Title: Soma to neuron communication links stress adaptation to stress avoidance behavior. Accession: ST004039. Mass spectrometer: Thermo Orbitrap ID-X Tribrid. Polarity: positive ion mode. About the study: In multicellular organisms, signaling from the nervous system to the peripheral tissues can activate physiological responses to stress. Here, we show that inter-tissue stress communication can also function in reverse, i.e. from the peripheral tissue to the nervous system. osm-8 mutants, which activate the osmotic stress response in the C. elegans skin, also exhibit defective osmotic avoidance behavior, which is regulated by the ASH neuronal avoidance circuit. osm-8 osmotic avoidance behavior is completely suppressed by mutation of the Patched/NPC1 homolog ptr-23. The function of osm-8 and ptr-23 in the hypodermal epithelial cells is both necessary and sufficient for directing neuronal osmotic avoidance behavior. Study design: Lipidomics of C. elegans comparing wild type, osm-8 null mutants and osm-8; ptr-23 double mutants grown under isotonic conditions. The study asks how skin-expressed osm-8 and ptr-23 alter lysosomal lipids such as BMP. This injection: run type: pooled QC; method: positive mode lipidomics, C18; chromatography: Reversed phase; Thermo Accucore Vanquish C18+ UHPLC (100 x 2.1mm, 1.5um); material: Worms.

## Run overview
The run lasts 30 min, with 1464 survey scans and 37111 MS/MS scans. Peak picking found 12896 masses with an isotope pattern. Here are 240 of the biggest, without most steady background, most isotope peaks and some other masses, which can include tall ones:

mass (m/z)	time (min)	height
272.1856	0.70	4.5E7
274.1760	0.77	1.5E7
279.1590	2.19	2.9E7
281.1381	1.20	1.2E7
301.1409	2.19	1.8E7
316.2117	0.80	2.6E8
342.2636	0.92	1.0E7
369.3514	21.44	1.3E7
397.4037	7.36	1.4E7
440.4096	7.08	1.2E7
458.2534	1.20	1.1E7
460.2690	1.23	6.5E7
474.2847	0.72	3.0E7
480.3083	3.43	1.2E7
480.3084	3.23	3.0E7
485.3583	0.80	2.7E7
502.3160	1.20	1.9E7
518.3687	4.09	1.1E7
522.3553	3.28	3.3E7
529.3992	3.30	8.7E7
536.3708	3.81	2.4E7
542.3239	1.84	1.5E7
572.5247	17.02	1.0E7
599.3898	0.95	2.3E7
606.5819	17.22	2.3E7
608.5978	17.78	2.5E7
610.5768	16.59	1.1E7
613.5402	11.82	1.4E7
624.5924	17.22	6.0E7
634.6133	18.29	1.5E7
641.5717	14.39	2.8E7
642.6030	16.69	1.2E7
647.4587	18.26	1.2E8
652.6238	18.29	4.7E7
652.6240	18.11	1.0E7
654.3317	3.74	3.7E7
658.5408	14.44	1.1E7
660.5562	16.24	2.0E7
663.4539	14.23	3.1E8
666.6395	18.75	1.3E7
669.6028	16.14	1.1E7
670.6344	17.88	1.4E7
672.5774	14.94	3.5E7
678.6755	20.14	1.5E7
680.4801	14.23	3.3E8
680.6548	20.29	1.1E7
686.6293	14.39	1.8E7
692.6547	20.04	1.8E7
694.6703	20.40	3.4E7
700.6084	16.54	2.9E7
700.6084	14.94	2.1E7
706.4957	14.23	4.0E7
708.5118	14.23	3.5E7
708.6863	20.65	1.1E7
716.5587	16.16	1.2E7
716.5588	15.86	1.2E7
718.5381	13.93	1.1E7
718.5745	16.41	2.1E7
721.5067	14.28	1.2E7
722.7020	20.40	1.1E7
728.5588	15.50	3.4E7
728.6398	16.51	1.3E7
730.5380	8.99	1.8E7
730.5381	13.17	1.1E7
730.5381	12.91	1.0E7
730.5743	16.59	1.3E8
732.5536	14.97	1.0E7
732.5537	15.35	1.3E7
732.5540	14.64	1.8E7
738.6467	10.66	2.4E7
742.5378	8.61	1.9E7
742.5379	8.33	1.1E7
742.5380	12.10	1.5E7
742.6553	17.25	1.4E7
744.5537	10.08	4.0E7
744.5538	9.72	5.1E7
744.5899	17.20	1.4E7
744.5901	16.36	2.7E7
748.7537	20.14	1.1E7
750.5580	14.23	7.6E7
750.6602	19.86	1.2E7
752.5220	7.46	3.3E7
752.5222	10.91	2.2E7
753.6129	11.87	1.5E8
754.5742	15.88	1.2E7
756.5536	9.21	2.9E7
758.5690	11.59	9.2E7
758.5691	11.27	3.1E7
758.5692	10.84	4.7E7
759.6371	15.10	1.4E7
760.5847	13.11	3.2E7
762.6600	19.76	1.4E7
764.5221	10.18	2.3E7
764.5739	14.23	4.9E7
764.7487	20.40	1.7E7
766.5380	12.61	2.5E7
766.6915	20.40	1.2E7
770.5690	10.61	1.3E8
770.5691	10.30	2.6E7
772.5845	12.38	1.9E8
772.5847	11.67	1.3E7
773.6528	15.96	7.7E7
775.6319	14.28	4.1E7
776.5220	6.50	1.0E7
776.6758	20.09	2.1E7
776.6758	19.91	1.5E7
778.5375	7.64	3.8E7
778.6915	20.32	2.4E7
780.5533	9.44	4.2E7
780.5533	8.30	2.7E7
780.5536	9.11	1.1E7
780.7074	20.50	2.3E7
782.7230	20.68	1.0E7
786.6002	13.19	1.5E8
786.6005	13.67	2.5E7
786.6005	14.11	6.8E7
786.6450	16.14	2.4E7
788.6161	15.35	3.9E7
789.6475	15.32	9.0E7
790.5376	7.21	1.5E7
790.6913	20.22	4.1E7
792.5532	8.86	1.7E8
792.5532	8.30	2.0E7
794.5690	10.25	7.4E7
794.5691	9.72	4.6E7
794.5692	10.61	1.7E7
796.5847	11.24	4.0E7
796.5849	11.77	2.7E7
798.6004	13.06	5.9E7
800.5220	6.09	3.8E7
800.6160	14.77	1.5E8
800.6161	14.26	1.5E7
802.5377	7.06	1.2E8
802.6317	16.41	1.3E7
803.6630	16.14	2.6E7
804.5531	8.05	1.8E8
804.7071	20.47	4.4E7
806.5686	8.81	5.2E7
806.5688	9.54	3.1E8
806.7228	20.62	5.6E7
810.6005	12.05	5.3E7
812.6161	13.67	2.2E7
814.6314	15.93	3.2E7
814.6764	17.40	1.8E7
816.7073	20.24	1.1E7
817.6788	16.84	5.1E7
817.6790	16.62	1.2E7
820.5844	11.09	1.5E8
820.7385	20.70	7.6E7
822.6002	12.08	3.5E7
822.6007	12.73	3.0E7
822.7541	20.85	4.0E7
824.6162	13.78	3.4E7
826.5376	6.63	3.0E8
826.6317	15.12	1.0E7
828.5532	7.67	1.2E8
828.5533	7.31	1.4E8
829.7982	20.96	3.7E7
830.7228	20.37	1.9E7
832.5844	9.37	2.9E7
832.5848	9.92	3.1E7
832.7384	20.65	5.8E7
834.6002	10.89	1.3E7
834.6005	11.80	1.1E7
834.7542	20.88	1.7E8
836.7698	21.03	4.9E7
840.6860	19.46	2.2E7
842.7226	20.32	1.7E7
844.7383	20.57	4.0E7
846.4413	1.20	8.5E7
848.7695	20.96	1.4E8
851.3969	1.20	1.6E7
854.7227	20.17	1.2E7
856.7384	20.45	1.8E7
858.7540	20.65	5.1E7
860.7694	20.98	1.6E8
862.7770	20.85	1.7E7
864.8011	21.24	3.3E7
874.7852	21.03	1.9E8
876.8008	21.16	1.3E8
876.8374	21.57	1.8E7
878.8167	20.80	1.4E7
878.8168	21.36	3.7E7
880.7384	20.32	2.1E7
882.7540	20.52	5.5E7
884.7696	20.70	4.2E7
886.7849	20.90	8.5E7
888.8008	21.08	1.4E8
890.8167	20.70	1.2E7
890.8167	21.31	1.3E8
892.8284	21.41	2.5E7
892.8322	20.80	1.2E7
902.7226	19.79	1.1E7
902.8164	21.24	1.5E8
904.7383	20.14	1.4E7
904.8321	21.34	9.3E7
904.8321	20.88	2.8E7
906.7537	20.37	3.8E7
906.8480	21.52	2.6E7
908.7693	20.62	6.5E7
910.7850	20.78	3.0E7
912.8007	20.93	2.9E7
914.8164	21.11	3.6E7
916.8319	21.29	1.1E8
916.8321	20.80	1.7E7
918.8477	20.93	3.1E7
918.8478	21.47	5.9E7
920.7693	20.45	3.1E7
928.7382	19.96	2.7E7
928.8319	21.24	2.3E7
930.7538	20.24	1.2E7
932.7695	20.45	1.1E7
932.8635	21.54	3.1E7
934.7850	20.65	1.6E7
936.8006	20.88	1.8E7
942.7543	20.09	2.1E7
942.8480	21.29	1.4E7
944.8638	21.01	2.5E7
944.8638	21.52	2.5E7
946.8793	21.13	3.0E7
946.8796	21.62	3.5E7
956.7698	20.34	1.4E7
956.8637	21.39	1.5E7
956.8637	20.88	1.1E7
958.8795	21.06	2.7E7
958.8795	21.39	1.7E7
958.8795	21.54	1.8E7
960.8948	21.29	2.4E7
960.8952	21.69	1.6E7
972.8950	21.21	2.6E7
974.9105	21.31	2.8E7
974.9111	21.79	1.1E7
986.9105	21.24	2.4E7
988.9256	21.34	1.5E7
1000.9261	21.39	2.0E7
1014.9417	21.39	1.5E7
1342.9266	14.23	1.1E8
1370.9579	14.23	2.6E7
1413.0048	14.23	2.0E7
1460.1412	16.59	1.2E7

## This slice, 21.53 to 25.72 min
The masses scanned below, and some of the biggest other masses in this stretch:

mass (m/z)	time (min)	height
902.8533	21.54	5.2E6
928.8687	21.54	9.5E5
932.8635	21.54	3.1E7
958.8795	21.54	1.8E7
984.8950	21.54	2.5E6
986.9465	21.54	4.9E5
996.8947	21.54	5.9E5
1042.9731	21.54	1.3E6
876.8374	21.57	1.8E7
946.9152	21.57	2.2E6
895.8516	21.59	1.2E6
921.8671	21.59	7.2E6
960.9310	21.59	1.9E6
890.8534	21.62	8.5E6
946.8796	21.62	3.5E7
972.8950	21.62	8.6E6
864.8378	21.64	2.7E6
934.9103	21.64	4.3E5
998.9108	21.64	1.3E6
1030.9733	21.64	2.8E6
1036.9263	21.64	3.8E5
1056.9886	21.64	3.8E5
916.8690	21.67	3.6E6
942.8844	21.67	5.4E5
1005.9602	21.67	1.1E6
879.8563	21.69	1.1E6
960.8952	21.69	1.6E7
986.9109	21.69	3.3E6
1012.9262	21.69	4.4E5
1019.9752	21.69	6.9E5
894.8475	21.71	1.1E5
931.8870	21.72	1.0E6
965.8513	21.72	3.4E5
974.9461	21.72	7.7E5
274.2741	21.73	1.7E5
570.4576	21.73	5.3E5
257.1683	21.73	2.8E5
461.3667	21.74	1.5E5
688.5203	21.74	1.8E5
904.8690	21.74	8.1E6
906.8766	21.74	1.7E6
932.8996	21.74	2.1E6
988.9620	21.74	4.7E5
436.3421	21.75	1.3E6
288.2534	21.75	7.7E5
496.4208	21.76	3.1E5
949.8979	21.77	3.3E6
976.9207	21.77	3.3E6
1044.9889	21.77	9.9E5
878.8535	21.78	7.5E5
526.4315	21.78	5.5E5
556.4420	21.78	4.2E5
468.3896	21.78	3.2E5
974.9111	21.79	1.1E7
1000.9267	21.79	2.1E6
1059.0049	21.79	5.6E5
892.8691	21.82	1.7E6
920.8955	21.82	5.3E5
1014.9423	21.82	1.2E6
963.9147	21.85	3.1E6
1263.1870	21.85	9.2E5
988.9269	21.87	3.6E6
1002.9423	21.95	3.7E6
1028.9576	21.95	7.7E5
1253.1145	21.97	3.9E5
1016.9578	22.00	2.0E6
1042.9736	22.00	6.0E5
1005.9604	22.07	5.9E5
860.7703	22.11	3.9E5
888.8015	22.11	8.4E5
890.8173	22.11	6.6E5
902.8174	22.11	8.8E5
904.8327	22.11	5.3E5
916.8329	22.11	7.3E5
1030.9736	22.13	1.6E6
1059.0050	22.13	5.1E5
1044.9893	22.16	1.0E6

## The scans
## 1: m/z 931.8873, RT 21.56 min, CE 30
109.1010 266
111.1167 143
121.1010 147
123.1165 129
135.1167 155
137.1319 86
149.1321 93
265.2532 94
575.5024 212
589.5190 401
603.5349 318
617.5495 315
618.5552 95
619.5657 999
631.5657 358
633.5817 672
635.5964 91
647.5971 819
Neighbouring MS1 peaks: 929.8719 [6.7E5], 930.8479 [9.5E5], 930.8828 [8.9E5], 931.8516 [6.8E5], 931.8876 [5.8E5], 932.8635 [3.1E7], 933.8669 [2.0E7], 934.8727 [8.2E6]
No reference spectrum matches. No formula scored well. Small ions: 149.1321 C11H17+, 137.1319 C10H17+, 135.1167 C10H15+, 123.1165 C9H15+, 121.1010 C9H13+, 111.1167 C8H15+, 109.1010 C8H13+. The spectrum may be mixed.

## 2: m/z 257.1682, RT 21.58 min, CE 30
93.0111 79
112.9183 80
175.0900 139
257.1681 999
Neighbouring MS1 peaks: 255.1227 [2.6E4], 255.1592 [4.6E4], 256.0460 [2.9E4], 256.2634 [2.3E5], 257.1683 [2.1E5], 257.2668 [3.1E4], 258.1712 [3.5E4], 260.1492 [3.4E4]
C13H25N2OS+; most likely C13H24N2OS as [M+H]+. No structure assigned. This scan alone may not settle the call.
Peak assignments:
  175.0900 C7H15N2OS+
  257.1681 C13H25N2OS+ (precursor)

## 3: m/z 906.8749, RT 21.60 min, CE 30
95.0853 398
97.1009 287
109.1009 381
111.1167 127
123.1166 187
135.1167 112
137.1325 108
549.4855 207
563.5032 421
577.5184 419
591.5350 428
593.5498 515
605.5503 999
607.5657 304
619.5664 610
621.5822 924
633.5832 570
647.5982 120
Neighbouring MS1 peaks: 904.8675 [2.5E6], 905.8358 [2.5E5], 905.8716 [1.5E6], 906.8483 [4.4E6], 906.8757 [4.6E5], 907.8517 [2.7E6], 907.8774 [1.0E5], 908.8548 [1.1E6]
Tentative composition C58H114NO5+. The spectrum may be mixed.

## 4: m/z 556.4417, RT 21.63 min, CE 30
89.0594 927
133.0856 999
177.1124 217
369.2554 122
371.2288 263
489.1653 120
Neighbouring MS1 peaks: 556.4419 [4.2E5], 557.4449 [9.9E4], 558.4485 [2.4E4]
Likely Octaethylene glycol monododecyl ether, CCCCCCCCCCCCOCCOCCOCCOCCOCCOCCOCCOCCO or a close isomer (C28H58O9, [M+NH4]+). Likely class: Organooxygen compounds.
Peak assignments:
  89.0594 C4H9O2+
  133.0856 C6H13O3+
  177.1124 C8H17O4+

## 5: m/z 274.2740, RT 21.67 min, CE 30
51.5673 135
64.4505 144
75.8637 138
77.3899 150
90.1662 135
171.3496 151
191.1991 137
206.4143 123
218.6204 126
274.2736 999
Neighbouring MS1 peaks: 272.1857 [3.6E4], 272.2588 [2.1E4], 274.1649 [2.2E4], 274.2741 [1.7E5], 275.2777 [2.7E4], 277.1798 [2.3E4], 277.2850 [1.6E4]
Tentative composition C16H36NO2+. Another ion of the same compound would help confirm this.

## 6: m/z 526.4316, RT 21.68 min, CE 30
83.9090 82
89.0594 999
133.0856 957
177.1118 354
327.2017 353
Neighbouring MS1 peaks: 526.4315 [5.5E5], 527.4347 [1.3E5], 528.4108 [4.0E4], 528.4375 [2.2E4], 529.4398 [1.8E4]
C27H60NO8+; most likely C27H56O8 as [M+NH4]+. No structure assigned. Likely class: Organooxygen compounds.
Peak assignments:
  327.2017 C14H31O8+
Structure candidates for C27H56O8 [M+NH4]+, most likely first:
  CCCCCCCCCCCCCOCCOCCOCCOCCOCCOCCOCCO 0.19
  CCCCCCCCCCCC(C)OCCOCCOCCOCCOCCOCCOCCO (in silico) 0.10
  none of these 0.71

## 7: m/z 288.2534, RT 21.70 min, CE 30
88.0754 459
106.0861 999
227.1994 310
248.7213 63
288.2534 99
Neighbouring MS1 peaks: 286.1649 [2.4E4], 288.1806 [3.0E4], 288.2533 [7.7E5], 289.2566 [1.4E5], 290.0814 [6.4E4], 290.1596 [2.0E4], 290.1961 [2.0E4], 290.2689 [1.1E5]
Lauryl diethanolamide, CCCCCCCCCCCC(=O)N(CCO)CCO or a close isomer (C16H33NO3, [M+H]+). Likely class: Fatty Acyls.
Peak assignments:
  88.0754 C4H10NO+
  106.0861 C4H12NO2+
  227.1994 C14H27O2+
  288.2534 C16H34NO3+ (precursor)
Structure candidates for C16H33NO3 [M+H]+, most likely first:
  Lauryl diethanolamide, CCCCCCCCCCCC(=O)N(CCO)CCO 0.16
  none of these 0.84

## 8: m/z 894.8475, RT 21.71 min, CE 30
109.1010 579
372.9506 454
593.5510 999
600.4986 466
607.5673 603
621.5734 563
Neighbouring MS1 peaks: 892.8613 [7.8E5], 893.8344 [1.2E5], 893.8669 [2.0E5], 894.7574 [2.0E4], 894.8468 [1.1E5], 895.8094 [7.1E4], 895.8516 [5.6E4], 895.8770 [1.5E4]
triacylglycerol; TG 53:0; C56H108O6; [M+NH4]+.
Peak assignments:
  109.1010 C8H13+
  593.5510 C38H73O4+

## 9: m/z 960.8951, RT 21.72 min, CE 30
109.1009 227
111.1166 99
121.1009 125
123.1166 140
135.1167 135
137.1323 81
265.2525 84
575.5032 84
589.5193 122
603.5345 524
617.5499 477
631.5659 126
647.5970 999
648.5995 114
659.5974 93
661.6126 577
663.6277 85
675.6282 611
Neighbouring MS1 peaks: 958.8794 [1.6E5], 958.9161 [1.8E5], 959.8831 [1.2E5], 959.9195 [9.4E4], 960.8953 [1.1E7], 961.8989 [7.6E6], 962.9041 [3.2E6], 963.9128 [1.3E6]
[M+NH4]+ of TG 58:2, C61H114O6 (rule-based lipid annotation).
Peak assignments:
  109.1009 C8H13+
  111.1166 C8H15+
  121.1009 C9H13+
  123.1166 C9H15+
  135.1167 C10H15+
  137.1323 C10H17+
  265.2525 C18H33O+
  575.5032 C37H67O4+
  589.5193 C38H69O4+
  603.5345 C39H71O4+
  617.5499 C40H73O4+
  631.5659 C41H75O4+
  647.5970 C42H79O4+
  659.5974 C43H79O4+
  661.6126 C43H81O4+
  663.6277 C43H83O4+
  675.6282 C44H83O4+

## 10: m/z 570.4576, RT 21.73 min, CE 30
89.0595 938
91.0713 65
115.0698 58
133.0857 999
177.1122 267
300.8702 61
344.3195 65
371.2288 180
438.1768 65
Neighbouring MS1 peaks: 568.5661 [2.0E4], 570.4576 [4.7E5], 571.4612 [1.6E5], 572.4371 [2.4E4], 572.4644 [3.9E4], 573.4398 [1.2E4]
C29H64NO9+; most likely C29H60O9 as [M+NH4]+. No structure assigned. Likely class: Organooxygen compounds.
Peak assignments:
  89.0595 C4H9O2+
  133.0857 C6H13O3+
  177.1122 C8H17O4+
Structure candidates for C29H60O9 [M+NH4]+, most likely first:
  CCCCCCCCCCCC(C)OCCOCCOCCOCCOCCOCCOCCOCCO 0.26
  CCCCCCCCCCCCCOCCOCCOCCOCCOCCOCCOCCOCCO 0.14
  CCCCCCCCCCC(CC)OCCOCCOCCOCCOCCOCCOCCOCCO (in silico) 0.04
  CCCCCCC(CCCCCC)OCCOCCOCCOCCOCCOCCOCCOCCO (in silico) 0.03
  none of these 0.53

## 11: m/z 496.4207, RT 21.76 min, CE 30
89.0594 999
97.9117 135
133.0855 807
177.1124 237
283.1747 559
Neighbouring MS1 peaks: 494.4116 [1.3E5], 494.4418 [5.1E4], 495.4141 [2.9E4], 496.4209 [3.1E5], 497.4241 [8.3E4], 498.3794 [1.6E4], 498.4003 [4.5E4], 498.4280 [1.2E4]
C26H58NO7+; most likely C26H54O7 as [M+NH4]+. No structure assigned. Likely class: Organooxygen compounds.
Peak assignments:
  283.1747 C12H27O7+

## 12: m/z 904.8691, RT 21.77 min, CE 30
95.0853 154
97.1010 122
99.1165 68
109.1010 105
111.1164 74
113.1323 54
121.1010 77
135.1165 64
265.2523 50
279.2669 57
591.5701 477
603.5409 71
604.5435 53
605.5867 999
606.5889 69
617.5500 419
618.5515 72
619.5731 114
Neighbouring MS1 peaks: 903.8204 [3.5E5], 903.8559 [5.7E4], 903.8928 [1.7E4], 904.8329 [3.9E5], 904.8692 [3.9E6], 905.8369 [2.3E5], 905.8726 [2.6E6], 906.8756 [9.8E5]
Tentative composition C58H114NO5+.
Peak assignments:
  95.0853 C7H11+
  97.1010 C7H13+
  99.1165 C7H15+
  109.1010 C8H13+
  111.1164 C8H15+
  113.1323 C8H17+
  121.1010 C9H13+
  135.1165 C10H15+
  265.2523 C18H33O+
  279.2669 C19H35O+
  591.5701 C39H75O3+
  605.5867 C40H77O3+

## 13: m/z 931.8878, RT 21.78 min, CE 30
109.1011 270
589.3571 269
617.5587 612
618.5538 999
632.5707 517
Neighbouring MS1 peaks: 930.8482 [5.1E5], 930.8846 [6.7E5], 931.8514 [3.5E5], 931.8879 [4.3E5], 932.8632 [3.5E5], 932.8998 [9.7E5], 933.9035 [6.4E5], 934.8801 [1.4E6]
Tentative composition C60H116NO5+. The selected precursor is its M+1 isotope peak.

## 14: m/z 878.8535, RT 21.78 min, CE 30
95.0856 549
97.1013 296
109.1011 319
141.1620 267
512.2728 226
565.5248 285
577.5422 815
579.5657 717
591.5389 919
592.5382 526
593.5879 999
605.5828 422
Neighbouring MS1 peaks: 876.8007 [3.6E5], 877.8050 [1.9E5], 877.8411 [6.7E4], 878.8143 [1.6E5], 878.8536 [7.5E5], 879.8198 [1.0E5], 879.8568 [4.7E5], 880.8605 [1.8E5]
Composition C56H112NO5+; not identified further.

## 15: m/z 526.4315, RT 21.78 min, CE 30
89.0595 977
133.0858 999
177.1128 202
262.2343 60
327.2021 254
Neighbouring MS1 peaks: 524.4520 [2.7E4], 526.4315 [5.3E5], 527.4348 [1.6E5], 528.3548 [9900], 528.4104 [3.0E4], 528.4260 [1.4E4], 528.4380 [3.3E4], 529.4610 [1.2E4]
C27H60NO8+; most likely C27H56O8 as [M+NH4]+. No structure assigned. Likely class: Organooxygen compounds.
Structure candidates for C27H56O8 [M+NH4]+, most likely first:
  CCCCCCCCCCCCCOCCOCCOCCOCCOCCOCCOCCO 0.19
  CCCCCCCCCCCC(C)OCCOCCOCCOCCOCCOCCOCCO (in silico) 0.10
  none of these 0.71

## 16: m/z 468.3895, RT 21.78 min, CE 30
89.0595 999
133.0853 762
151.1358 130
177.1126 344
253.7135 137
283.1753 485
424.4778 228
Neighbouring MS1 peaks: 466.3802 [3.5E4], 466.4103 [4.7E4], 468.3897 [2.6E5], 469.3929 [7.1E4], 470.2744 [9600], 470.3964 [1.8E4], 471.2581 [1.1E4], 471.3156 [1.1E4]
C24H54NO7+; most likely C24H50O7 as [M+NH4]+. No structure assigned. Likely class: Organooxygen compounds.
Peak assignments:
  283.1753 C12H27O7+
Structure candidates for C24H50O7 [M+NH4]+, most likely first:
  Hexaethylene glycol monododecyl ether, CCCCCCCCCCCCOCCOCCOCCOCCOCCOCCO 0.15
  CCCCCCCCCCC(C)OCCOCCOCCOCCOCCOCCO (in silico) 0.05
  CCCCCCCC(CCCC)OCCOCCOCCOCCOCCOCCO 0.04
  none of these 0.76

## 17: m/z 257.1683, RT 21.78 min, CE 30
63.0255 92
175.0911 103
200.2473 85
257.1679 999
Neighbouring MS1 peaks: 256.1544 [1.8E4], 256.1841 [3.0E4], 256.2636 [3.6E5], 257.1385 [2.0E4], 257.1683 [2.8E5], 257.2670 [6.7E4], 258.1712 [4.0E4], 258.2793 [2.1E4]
Composition C13H25N2OS+; not identified further. This scan alone may not settle the call.

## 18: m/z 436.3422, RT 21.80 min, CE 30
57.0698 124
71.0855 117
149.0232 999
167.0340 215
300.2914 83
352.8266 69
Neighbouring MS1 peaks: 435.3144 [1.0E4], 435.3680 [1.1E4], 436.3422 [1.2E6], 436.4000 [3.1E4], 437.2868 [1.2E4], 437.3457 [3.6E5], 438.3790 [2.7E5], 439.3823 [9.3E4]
C26H46NO4+; most likely C26H42O4 as [M+NH4]+. No structure assigned. Likely class: Benzene and substituted derivatives.
Peak assignments:
  57.0698 C4H9+
  71.0855 C5H11+
  149.0232 C8H5O3+
  167.0340 C8H7O4+
Structure candidates for C26H42O4 [M+NH4]+, most likely first:
  Dinonyl phthalate, CCCCCCCCCOC(=O)c1ccccc1C(=O)OCCCCCCCCC 0.11
  Octyl decyl phthalate, CCCCCCCCCCOC(=O)c1ccccc1C(=O)OCCCCCCCC 0.05
  1-O-heptyl 2-O-undecyl benzene-1,2-dicarboxylate, CCCCCCCCCCCOC(=O)c1ccccc1C(=O)OCCCCCCC 0.04
  bis(2-ethylheptyl) benzene-1,2-dicarboxylate, CCCCCC(CC)COC(=O)c1ccccc1C(=O)OCC(CC)CCCCC 0.03
  none of these 0.77

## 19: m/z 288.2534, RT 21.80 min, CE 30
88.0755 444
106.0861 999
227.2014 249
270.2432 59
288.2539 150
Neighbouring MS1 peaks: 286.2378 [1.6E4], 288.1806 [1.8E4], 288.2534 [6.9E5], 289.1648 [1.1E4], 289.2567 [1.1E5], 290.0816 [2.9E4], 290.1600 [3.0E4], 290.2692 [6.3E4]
Lauryl diethanolamide, CCCCCCCCCCCC(=O)N(CCO)CCO or a close isomer (C16H33NO3, [M+H]+). Likely class: Fatty Acyls.
Peak assignments:
  88.0755 C4H10NO+
  106.0861 C4H12NO2+
  270.2432 C16H32NO2+
  288.2539 C16H34NO3+ (precursor)
Structure candidates for C16H33NO3 [M+H]+, most likely first:
  Lauryl diethanolamide, CCCCCCCCCCCC(=O)N(CCO)CCO 0.16
  none of these 0.84

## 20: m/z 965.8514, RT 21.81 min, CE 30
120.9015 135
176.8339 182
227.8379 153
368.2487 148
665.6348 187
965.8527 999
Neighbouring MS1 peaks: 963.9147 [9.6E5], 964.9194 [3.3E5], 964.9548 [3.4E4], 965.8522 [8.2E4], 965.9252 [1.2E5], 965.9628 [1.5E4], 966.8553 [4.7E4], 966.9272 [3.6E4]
Appears at about the same time as scan 9, and the two masses fit one molecule, C61H114O6, as [M+NH4]+ there and [M+Na]+ here. So this ion is probably C61H114NaO6+.

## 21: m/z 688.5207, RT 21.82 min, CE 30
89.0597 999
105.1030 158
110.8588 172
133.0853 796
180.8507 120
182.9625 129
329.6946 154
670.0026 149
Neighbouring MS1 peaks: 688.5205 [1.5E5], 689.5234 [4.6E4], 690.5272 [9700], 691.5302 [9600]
Tentative composition C34H74NO12+.
Peak assignments:
  89.0597 C4H9O2+
  133.0853 C6H13O3+
Structure candidates for C34H70O12 [M+NH4]+, most likely first:
  CCCCCCCCCCCCOCCOCCOCCOCCOCCOCCOCCOCCOCCOCCOCCO 0.16
  CCCCCCCOCCOCCOCCOCCOCCOCCOCCOCCOCCOCCOCCOCCCCC 0.03
  none of these 0.81

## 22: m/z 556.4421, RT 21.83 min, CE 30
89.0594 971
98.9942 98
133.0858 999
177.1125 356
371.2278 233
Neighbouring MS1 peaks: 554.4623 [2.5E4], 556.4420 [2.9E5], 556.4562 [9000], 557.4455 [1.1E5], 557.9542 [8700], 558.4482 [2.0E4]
Likely Octaethylene glycol monododecyl ether, CCCCCCCCCCCCOCCOCCOCCOCCOCCOCCOCCOCCO or a close isomer (C28H58O9, [M+NH4]+). Likely class: Organooxygen compounds.
Peak assignments:
  89.0594 C4H9O2+
  133.0858 C6H13O3+
  177.1125 C8H17O4+
  371.2278 C16H35O9+

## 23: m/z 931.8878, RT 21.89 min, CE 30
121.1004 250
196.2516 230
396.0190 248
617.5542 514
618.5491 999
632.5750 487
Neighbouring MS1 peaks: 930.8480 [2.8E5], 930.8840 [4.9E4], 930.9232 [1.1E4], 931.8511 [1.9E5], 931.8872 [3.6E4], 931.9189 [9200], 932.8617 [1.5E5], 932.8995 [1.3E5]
Tentative composition C60H116NO5+. The selected precursor is its M+1 isotope peak. The spectrum may be mixed.

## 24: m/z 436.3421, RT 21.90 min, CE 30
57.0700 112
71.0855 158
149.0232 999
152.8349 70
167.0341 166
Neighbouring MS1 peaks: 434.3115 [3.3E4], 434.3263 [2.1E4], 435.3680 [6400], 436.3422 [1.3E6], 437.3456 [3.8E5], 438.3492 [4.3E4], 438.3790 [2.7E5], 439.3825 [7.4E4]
C26H46NO4+; most likely C26H42O4 as [M+NH4]+. No structure assigned. Likely class: Benzene and substituted derivatives.
Peak assignments:
  57.0700 C4H9+
  71.0855 C5H11+
  149.0232 C8H5O3+
  167.0341 C8H7O4+
Structure candidates for C26H42O4 [M+NH4]+, most likely first:
  Dinonyl phthalate, CCCCCCCCCOC(=O)c1ccccc1C(=O)OCCCCCCCCC 0.11
  Octyl decyl phthalate, CCCCCCCCCCOC(=O)c1ccccc1C(=O)OCCCCCCCC 0.05
  1-O-heptyl 2-O-undecyl benzene-1,2-dicarboxylate, CCCCCCCCCCCOC(=O)c1ccccc1C(=O)OCCCCCCC 0.04
  bis(2-ethylheptyl) benzene-1,2-dicarboxylate, CCCCCC(CC)COC(=O)c1ccccc1C(=O)OCC(CC)CCCCC 0.03
  none of these 0.77

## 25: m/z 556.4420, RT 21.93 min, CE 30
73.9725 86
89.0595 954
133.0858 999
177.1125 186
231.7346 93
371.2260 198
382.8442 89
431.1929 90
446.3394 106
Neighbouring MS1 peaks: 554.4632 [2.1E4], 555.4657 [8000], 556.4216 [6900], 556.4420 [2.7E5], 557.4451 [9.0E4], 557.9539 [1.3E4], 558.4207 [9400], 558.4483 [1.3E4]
Likely Octaethylene glycol monododecyl ether, CCCCCCCCCCCCOCCOCCOCCOCCOCCOCCOCCOCCO or a close isomer (C28H58O9, [M+NH4]+). Likely class: Organooxygen compounds.
Peak assignments:
  89.0595 C4H9O2+
  133.0858 C6H13O3+
  177.1125 C8H17O4+
  371.2260 C16H35O9+

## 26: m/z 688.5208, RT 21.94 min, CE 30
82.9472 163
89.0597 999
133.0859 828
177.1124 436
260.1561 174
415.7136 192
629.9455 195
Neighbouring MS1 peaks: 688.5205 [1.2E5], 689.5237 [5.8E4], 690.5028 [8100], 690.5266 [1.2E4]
Tentatively CCCCCCCCCCCCOCCOCCOCCOCCOCCOCCOCCOCCOCCOCCOCCO or a related isomer (C34H70O12, [M+NH4]+). Likely class: Organooxygen compounds.
Peak assignments:
  89.0597 C4H9O2+
  133.0859 C6H13O3+
  177.1124 C8H17O4+
  260.1561 C20H20+•

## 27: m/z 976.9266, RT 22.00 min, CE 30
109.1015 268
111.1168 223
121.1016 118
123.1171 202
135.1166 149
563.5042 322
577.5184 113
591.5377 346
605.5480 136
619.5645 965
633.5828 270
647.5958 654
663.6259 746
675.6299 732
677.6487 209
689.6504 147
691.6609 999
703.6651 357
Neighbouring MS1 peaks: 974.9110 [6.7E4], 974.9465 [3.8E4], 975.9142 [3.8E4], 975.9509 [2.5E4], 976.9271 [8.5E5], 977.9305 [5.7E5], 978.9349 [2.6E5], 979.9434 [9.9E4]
Lipid: TG 59:1 (C62H118O6, [M+NH4]+).
Peak assignments:
  109.1015 C8H13+
  111.1168 C8H15+
  121.1016 C9H13+
  123.1171 C9H15+
  135.1166 C10H15+
  577.5184 C37H69O4+
  605.5480 C39H73O4+
  619.5645 C40H75O4+
  647.5958 C42H79O4+
  663.6259 C43H83O4+

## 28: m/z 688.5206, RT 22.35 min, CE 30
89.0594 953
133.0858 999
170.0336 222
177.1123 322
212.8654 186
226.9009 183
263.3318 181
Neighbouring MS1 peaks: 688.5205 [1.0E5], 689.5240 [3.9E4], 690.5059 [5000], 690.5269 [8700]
Tentatively CCCCCCCCCCCCOCCOCCOCCOCCOCCOCCOCCOCCOCCOCCOCCO or a related isomer (C34H70O12, [M+NH4]+). Likely class: Organooxygen compounds.
Peak assignments:
  89.0594 C4H9O2+
  133.0858 C6H13O3+
  177.1123 C8H17O4+

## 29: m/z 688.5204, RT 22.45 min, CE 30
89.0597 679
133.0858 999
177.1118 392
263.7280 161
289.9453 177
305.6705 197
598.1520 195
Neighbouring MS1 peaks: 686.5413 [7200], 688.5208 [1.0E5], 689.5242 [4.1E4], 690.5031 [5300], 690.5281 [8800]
Tentatively CCCCCCCCCCCCOCCOCCOCCOCCOCCOCCOCCOCCOCCOCCOCCO or a related isomer (C34H70O12, [M+NH4]+). Likely class: Organooxygen compounds.
Peak assignments:
  89.0597 C4H9O2+
  133.0858 C6H13O3+
  177.1118 C8H17O4+

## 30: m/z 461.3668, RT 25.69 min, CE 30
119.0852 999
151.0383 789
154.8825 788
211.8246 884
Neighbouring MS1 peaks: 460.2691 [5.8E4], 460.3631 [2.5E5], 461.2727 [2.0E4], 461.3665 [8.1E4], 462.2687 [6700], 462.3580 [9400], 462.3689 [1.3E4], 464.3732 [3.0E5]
Tentative composition C25H50NO6+.

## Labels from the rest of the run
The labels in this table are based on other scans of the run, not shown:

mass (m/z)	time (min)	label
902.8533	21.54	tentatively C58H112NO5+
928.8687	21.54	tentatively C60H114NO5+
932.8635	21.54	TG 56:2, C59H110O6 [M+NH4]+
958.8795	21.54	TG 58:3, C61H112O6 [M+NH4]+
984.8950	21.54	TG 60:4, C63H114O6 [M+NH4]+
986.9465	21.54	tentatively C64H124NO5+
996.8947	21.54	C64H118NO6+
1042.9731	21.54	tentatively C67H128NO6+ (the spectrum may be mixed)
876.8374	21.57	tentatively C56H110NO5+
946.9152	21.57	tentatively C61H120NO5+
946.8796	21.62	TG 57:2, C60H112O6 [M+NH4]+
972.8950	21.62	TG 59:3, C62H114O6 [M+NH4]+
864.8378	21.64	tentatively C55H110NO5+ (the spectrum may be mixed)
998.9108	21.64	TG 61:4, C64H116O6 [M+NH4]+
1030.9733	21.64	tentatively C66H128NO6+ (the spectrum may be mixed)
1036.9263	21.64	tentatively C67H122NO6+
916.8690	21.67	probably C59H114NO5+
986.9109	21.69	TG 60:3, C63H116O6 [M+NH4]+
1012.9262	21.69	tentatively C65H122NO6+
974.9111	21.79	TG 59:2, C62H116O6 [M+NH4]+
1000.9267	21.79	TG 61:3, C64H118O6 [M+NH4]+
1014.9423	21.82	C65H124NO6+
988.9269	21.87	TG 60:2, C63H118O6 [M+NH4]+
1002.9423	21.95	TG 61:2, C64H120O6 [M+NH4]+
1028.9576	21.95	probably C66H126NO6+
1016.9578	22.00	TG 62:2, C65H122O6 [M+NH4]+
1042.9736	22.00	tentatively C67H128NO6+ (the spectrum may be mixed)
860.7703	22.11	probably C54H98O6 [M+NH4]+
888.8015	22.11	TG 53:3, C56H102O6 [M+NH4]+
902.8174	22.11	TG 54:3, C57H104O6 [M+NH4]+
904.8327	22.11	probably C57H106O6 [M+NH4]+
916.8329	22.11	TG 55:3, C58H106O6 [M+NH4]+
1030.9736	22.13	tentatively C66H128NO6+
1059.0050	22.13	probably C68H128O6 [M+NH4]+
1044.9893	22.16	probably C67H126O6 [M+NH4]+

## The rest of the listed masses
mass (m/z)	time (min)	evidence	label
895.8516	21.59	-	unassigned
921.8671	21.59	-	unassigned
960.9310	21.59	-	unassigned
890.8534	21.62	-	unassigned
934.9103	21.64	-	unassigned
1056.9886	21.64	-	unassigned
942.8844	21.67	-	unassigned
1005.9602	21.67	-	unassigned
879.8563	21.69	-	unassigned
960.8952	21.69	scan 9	TG 58:2, C61H114O6 [M+NH4]+
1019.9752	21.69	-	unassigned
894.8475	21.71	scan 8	TG 53:0, C56H108O6 [M+NH4]+
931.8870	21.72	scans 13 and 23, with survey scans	probably an isotope peak of 930.8842
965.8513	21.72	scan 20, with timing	probably [M+Na]+ of the molecule that gives 960.8952 (TG 58:2)
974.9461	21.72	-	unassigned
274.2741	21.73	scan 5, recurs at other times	tentatively C16H36NO2+ (perhaps background, or a peak's tail)
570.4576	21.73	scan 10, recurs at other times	probably C29H60O9 [M+NH4]+ (perhaps background, or a peak's tail)
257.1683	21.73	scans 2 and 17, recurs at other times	probably C13H24N2OS [M+H]+ (perhaps background, or a peak's tail)
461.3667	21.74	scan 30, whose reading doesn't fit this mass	unassigned
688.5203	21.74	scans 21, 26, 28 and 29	tentatively CCCCCCCCCCCCOCCOCCOCCOCCOCCOCCOCCOCCOCCOCCOCCO or an isomer, C34H70O12 [M+NH4]+, usually a lab contaminant
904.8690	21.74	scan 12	tentatively C58H114NO5+
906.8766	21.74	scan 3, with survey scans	probably an isotope peak of 904.8690
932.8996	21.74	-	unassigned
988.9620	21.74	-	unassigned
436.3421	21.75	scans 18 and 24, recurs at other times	probably C26H42O4 [M+NH4]+ (perhaps background, or a peak's tail)
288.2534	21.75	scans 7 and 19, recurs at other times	Lauryl diethanolamide or an isomer, C16H33NO3 [M+H]+, usually a lab contaminant (perhaps background, or a peak's tail)
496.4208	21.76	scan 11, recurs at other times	probably C26H54O7 [M+NH4]+ (perhaps background, or a peak's tail)
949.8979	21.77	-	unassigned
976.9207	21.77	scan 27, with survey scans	probably an isotope peak of 974.9111, and not the ion that its scan alone suggests
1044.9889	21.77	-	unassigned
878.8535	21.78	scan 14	probably C56H112NO5+
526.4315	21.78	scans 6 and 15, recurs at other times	probably C27H56O8 [M+NH4]+ (perhaps background, or a peak's tail)
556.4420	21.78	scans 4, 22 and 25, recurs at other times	likely Octaethylene glycol monododecyl ether or an isomer, C28H58O9 [M+NH4]+, usually a lab contaminant (perhaps background, or a peak's tail)
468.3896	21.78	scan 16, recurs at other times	probably C24H50O7 [M+NH4]+ (perhaps background, or a peak's tail)
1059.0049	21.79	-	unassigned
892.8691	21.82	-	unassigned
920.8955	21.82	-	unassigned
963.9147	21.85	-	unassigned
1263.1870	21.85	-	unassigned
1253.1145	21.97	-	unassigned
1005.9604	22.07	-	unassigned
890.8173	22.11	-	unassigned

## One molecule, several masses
- At 21.69 min, 2 masses probably come from one molecule, TG 58:2 (C61H114O6): 960.8952 [M+NH4]+ and 965.8513 [M+Na]+.